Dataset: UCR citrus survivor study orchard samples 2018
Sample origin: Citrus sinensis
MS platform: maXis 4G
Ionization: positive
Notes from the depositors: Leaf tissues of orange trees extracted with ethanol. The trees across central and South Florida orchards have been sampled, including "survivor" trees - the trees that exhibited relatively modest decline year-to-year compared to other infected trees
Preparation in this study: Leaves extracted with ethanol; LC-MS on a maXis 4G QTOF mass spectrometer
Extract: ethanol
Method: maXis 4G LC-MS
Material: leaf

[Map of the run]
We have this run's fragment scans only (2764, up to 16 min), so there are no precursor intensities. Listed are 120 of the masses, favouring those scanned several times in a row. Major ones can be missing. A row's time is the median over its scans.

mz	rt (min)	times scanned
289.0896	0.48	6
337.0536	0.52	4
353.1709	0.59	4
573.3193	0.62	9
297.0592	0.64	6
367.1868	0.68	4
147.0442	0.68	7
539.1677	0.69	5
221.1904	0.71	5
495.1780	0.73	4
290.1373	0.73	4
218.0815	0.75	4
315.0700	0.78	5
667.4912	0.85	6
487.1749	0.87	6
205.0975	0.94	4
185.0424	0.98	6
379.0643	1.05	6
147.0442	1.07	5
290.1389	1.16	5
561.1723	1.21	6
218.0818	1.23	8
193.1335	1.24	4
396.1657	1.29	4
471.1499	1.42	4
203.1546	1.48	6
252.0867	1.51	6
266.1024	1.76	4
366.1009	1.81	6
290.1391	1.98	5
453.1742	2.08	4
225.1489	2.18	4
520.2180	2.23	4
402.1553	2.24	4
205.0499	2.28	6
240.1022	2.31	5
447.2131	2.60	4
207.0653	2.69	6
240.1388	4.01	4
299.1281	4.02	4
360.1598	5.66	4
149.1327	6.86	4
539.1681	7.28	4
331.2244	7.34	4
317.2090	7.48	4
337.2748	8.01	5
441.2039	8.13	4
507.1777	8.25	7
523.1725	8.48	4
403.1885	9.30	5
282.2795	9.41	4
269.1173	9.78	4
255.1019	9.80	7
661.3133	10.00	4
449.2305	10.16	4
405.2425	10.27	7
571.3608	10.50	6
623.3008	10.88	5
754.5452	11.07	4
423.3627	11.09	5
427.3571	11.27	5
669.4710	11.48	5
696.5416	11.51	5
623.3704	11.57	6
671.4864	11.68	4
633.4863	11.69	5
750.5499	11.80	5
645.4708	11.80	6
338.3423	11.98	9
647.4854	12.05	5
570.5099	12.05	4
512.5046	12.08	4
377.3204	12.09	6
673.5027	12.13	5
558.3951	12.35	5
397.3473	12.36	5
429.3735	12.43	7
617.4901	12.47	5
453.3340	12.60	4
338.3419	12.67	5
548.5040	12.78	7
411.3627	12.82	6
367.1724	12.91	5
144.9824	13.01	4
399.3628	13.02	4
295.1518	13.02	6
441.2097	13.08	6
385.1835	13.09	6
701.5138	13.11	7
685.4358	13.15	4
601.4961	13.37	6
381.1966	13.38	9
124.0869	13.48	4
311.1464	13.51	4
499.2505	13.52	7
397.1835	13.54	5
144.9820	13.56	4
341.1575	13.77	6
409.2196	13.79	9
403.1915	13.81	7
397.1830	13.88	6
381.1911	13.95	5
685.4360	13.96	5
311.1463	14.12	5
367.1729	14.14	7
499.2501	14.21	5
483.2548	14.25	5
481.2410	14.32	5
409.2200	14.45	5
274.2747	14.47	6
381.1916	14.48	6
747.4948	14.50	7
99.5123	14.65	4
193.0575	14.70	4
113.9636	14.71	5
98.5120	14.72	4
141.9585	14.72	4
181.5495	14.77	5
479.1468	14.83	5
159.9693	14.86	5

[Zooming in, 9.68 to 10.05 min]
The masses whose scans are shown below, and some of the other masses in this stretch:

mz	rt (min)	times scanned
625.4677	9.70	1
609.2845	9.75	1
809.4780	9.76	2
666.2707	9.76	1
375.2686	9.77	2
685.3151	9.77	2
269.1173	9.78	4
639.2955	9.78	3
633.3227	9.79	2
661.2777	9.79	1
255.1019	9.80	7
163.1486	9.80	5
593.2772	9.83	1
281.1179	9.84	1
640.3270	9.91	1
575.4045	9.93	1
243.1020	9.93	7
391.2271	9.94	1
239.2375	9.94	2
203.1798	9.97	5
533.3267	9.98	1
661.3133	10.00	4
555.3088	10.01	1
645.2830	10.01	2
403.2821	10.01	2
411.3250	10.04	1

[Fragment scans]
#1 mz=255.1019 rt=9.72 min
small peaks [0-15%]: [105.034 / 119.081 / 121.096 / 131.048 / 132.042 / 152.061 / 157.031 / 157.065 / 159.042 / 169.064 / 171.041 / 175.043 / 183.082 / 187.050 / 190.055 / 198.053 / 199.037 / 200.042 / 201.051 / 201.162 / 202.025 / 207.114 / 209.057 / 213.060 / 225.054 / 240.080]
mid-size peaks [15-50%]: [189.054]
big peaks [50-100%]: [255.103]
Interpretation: C16H15O3+; most likely C16H14O3 as [M+H]+. No structure assigned. Estimated probability 0.81.
Structure candidates for C16H14O3 [M+H]+, most likely first:
3-(alpha,alpha-dimethylallyl)psoralen, C=CC(C)(C)c1cc2cc3ccoc3cc2oc1=O: 0.34
none of these: 0.66
Peak formulas, by exact mass:
255.103 C16H15O3+ precursor
225.054 C14H9O3+ (loss of C2H6)
189.054 C11H9O3+ (loss of C5H6)
169.064 C12H9O+ (loss of C4H6O2)
157.065 C11H9O+ (loss of C5H6O2)
131.048 C9H7O+
105.034 C7H5O+

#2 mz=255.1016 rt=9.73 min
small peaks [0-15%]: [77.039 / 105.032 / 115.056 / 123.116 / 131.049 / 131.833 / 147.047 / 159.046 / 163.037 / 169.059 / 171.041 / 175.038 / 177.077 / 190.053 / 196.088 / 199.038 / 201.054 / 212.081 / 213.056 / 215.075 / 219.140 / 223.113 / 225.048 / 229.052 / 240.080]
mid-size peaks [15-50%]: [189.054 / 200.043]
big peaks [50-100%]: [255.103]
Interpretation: The ion is C16H15O3+. Estimated probability 1.00. Likely class: Coumarins and derivatives.
Structure candidates for C16H14O3 [M+H]+, most likely first:
3-(alpha,alpha-dimethylallyl)psoralen, C=CC(C)(C)c1cc2cc3ccoc3cc2oc1=O: 0.25
none of these: 0.75
Peak formulas, by exact mass:
255.103 C16H15O3+ precursor
201.054 C12H9O3+ (loss of C4H6)
199.038 C12H7O3+ (loss of C4H8)
196.088 C14H12O+•
189.054 C11H9O3+ (loss of C5H6)
175.038 C10H7O3+ (loss of C6H8)
131.049 C9H7O+
77.039 C6H5+

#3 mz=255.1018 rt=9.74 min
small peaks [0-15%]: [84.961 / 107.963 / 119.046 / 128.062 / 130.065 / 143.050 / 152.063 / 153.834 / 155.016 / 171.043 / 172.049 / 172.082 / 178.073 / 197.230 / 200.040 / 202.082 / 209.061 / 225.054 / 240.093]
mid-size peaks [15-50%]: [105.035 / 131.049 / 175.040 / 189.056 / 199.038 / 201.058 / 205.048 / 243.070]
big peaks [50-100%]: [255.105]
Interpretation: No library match. No formula scored well. Losses from the precursor: C2H6O to 209.061, C4H8 to 199.038. Small ions: 130.065 C9H8N+.

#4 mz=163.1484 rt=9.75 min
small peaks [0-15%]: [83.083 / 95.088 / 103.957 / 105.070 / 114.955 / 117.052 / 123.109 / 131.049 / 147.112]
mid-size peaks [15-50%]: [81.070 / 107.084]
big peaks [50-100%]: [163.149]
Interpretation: The ion is C12H19+. This scan alone may not settle the call.

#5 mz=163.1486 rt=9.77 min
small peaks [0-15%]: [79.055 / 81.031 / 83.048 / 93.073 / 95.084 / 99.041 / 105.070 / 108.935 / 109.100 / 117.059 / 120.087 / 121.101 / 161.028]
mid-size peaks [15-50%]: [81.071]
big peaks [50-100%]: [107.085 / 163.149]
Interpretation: The ion is C12H19+. This scan alone may not settle the call. Estimated probability 0.98.
Peak formulas, by exact mass:
163.149 C12H19+ precursor
121.101 C9H13+ (loss of C3H6)
109.100 C8H13+ (loss of C4H6)
107.085 C8H11+ (loss of C4H8)
105.070 C8H9+ (loss of C4H10)
79.055 C6H7+ (loss of C6H12)

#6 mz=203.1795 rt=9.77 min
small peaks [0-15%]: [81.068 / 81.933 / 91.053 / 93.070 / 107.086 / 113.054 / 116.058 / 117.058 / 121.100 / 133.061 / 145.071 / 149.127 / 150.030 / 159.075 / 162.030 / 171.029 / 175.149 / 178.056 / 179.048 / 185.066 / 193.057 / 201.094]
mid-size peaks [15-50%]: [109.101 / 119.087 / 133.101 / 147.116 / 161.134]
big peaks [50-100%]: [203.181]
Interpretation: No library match. No formula scored well. Losses from the precursor: C2H4 to 175.149, C4H8 to 147.116. Small ions: 133.101 C10H13+, 109.101 C8H13+, 107.086 C8H11+, 93.070 C7H9+, 91.053 C7H7+.

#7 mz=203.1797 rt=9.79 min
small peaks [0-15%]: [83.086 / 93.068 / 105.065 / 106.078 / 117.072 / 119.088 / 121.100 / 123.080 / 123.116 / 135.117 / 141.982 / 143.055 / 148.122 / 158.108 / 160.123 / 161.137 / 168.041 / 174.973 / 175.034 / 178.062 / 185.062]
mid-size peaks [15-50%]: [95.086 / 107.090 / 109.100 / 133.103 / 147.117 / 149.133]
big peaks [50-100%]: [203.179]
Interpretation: The ion is C15H23+.

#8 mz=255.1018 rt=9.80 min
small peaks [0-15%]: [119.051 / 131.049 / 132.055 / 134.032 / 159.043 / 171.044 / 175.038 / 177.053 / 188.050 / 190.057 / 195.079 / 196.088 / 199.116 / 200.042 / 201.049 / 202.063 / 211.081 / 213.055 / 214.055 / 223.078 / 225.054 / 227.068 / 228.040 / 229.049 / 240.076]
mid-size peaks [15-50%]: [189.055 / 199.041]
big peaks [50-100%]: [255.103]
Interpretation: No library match. No formula scored well. Losses from the precursor: C3H6 to 213.055.

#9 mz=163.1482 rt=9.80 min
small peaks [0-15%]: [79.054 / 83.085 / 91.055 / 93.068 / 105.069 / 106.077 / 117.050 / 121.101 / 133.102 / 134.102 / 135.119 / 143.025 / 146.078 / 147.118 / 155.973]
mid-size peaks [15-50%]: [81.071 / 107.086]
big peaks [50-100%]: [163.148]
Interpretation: The ion is C12H19+. This scan alone may not settle the call. Estimated probability 0.96.
Peak formulas, by exact mass:
163.148 C12H19+ precursor
133.102 C10H13+ (loss of C2H6)
121.101 C9H13+ (loss of C3H6)
107.086 C8H11+ (loss of C4H8)
105.069 C8H9+ (loss of C4H10)
83.085 C6H11+ (loss of C6H8)

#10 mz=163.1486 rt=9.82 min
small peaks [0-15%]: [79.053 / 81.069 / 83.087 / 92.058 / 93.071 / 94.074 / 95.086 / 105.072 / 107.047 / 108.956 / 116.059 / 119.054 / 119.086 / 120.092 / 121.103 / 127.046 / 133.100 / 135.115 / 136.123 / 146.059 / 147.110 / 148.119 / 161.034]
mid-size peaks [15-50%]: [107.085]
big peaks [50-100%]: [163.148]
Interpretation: Tentative composition C12H19+. This scan alone may not settle the call. Estimated probability 0.90.
Peak formulas, by exact mass:
163.148 C12H19+ precursor
120.092 C9H12+•
119.086 C9H11+ (loss of C3H8)
107.085 C8H11+ (loss of C4H8)
95.086 C7H11+ (loss of C5H8)
93.071 C7H9+ (loss of C5H10)

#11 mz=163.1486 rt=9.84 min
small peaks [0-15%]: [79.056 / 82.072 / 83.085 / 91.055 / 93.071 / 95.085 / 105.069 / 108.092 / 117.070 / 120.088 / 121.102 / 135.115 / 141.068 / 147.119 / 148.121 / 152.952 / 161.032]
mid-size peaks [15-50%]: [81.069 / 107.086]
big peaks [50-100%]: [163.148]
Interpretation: The ion is C12H19+. This scan alone may not settle the call.

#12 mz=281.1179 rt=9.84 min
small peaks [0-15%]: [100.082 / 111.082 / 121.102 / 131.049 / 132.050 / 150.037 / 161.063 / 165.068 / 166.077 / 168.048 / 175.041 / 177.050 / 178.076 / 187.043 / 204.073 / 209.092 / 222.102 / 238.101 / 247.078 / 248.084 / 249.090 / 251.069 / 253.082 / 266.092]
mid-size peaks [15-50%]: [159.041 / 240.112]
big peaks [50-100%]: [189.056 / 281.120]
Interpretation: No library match. No formula scored well.

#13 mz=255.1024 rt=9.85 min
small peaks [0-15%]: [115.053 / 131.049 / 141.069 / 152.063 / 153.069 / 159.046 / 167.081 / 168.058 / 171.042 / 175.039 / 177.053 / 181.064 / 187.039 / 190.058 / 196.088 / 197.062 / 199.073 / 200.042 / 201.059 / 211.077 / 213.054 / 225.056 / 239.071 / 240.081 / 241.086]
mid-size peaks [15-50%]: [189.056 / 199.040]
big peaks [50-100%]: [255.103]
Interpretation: The ion is C16H15O3+. This scan alone may not settle the call.

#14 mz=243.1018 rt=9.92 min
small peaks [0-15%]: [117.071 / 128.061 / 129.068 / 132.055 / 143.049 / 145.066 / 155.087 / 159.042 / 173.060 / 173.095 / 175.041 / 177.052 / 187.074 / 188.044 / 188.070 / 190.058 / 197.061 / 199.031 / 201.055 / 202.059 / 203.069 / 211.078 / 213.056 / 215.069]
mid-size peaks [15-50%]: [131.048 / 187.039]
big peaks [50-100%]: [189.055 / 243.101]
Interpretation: The ion is C15H15O3+. This scan alone may not settle the call. Estimated probability 0.97.
Peak formulas, by exact mass:
243.101 C15H15O3+ precursor
189.055 C11H9O3+ (loss of C4H6)
187.039 C11H7O3+ (loss of C4H8)
173.060 C11H9O2+ (loss of C4H6O)
131.048 C9H7O+

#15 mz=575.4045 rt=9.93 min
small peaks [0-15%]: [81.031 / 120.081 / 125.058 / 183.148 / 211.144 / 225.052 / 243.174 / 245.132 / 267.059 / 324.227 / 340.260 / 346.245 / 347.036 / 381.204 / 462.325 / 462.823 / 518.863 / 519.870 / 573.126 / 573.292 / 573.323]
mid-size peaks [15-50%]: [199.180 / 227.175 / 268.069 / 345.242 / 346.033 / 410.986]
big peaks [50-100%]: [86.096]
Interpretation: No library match. No formula scored well. Small ions: 120.081 C8H10N+, 86.096 C5H12N+.

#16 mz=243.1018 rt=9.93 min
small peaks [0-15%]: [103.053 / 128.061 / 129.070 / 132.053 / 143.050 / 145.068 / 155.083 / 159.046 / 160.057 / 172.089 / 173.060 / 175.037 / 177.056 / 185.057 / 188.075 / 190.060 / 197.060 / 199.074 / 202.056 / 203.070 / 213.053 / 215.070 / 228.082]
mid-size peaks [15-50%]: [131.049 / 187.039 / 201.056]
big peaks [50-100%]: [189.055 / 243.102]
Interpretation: The ion is C15H15O3+. This scan alone may not settle the call. Estimated probability 0.97.
Structure candidates, most likely first:
Meranzin, COc1ccc2ccc(=O)oc2c1CC(O)C(C)(C)O as [M+H-2H2O]+: 0.17
Auraptenol, C=C(C)C(O)Cc1c(OC)ccc2ccc(=O)oc12 as [M+H-H2O]+: 0.10
Micromarin F, COc1ccc2ccc(=O)oc2c1CC=C(C)CO as [M+H-H2O]+: 0.09
none of these: 0.64
Peak formulas, by exact mass:
243.102 C15H15O3+ precursor
203.070 C12H11O3+ (loss of C3H4)
197.060 C13H9O2+ (loss of C2H6O)
189.055 C11H9O3+ (loss of C4H6)
187.039 C11H7O3+ (loss of C4H8)
173.060 C11H9O2+ (loss of C4H6O)
143.050 C10H7O+
131.049 C9H7O+

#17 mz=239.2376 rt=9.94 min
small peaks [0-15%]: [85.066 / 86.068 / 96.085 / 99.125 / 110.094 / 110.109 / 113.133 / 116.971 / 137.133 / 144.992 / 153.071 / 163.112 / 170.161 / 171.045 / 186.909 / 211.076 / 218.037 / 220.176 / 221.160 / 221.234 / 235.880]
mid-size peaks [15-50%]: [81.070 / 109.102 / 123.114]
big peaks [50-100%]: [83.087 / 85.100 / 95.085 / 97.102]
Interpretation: The ion is C16H31O+. This scan alone may not settle the call.

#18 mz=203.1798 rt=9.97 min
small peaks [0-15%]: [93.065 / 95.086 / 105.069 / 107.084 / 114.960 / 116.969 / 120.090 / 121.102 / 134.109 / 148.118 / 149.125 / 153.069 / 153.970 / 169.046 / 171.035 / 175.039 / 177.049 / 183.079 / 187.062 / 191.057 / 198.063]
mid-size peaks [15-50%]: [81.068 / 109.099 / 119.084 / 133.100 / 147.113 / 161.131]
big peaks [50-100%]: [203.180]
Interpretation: The ion is C15H23+.

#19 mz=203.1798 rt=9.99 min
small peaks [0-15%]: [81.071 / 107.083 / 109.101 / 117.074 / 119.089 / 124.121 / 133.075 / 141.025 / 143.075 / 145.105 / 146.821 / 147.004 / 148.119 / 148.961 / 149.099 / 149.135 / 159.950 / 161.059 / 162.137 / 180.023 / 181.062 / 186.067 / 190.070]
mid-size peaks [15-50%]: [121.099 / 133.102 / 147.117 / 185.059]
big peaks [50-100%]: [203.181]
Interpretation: The ion is C15H23+.

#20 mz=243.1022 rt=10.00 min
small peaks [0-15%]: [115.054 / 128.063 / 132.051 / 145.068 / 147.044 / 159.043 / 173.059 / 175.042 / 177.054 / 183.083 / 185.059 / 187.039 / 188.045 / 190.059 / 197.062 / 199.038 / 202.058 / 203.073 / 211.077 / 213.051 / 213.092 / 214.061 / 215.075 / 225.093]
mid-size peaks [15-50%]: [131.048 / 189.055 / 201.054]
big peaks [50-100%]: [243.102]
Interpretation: The ion is C15H15O3+. This scan alone may not settle the call. Estimated probability 0.97.
Structure candidates for C15H16O4 [M+H-H2O]+, most likely first:
Auraptenol, C=C(C)C(O)Cc1c(OC)ccc2ccc(=O)oc12: 0.29
Micromarin F, COc1ccc2ccc(=O)oc2c1CC=C(C)CO: 0.07
none of these: 0.64
Peak formulas, by exact mass:
243.102 C15H15O3+ precursor
201.054 C12H9O3+ (loss of C3H6)
189.055 C11H9O3+ (loss of C4H6)
187.039 C11H7O3+ (loss of C4H8)
177.054 C10H9O3+ (loss of C5H6)
173.059 C11H9O2+ (loss of C4H6O)
159.043 C10H7O2+ (loss of C5H8O)
131.048 C9H7O+
115.054 C9H7+

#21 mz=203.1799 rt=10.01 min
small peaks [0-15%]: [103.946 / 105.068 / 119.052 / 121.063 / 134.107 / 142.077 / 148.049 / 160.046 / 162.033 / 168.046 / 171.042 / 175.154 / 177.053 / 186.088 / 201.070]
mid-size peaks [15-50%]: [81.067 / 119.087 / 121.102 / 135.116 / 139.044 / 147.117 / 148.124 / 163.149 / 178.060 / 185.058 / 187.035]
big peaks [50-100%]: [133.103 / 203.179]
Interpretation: Tentative composition C15H23+. Much of the strong signal is not assigned to this ion.

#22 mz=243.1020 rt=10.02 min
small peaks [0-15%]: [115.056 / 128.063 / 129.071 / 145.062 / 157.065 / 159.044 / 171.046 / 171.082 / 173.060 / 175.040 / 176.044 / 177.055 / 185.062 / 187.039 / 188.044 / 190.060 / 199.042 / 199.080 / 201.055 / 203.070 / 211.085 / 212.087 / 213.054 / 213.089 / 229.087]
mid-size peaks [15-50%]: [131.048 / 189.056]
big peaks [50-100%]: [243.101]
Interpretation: The ion is C15H15O3+. This scan alone may not settle the call. Estimated probability 0.96.
Structure candidates for C15H16O4 [M+H-H2O]+, most likely first:
Auraptenol, C=C(C)C(O)Cc1c(OC)ccc2ccc(=O)oc12: 0.13
Micromarin F, COc1ccc2ccc(=O)oc2c1CC=C(C)CO: 0.03
none of these: 0.84
Peak formulas, by exact mass:
243.101 C15H15O3+ precursor
229.087 C14H13O3+ (loss of CH2)
213.054 C13H9O3+ (loss of C2H6)
201.055 C12H9O3+ (loss of C3H6)
187.039 C11H7O3+ (loss of C4H8)
177.055 C10H9O3+ (loss of C5H6)
173.060 C11H9O2+ (loss of C4H6O)
159.044 C10H7O2+ (loss of C5H8O)
131.048 C9H7O+

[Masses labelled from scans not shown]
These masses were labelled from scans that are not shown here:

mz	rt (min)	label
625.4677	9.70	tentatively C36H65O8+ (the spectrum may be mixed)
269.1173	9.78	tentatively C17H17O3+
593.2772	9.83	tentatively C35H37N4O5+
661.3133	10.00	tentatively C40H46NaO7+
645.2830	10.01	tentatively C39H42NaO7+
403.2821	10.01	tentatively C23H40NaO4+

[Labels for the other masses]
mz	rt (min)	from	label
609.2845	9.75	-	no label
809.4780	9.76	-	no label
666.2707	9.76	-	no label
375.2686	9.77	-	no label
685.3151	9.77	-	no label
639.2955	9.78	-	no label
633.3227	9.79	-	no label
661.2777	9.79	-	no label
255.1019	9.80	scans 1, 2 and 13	probably C16H14O3 [M+H]+
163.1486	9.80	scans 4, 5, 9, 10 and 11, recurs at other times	probably C12H19+ (perhaps background, or a peak's tail)
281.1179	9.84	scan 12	no label
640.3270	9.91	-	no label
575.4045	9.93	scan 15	no label
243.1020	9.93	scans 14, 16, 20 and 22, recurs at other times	probably C15H15O3+ (perhaps background, or a peak's tail)
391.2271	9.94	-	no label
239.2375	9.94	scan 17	probably C16H31O+
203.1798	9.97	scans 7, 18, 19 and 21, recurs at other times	probably C15H23+ (perhaps background, or a peak's tail)
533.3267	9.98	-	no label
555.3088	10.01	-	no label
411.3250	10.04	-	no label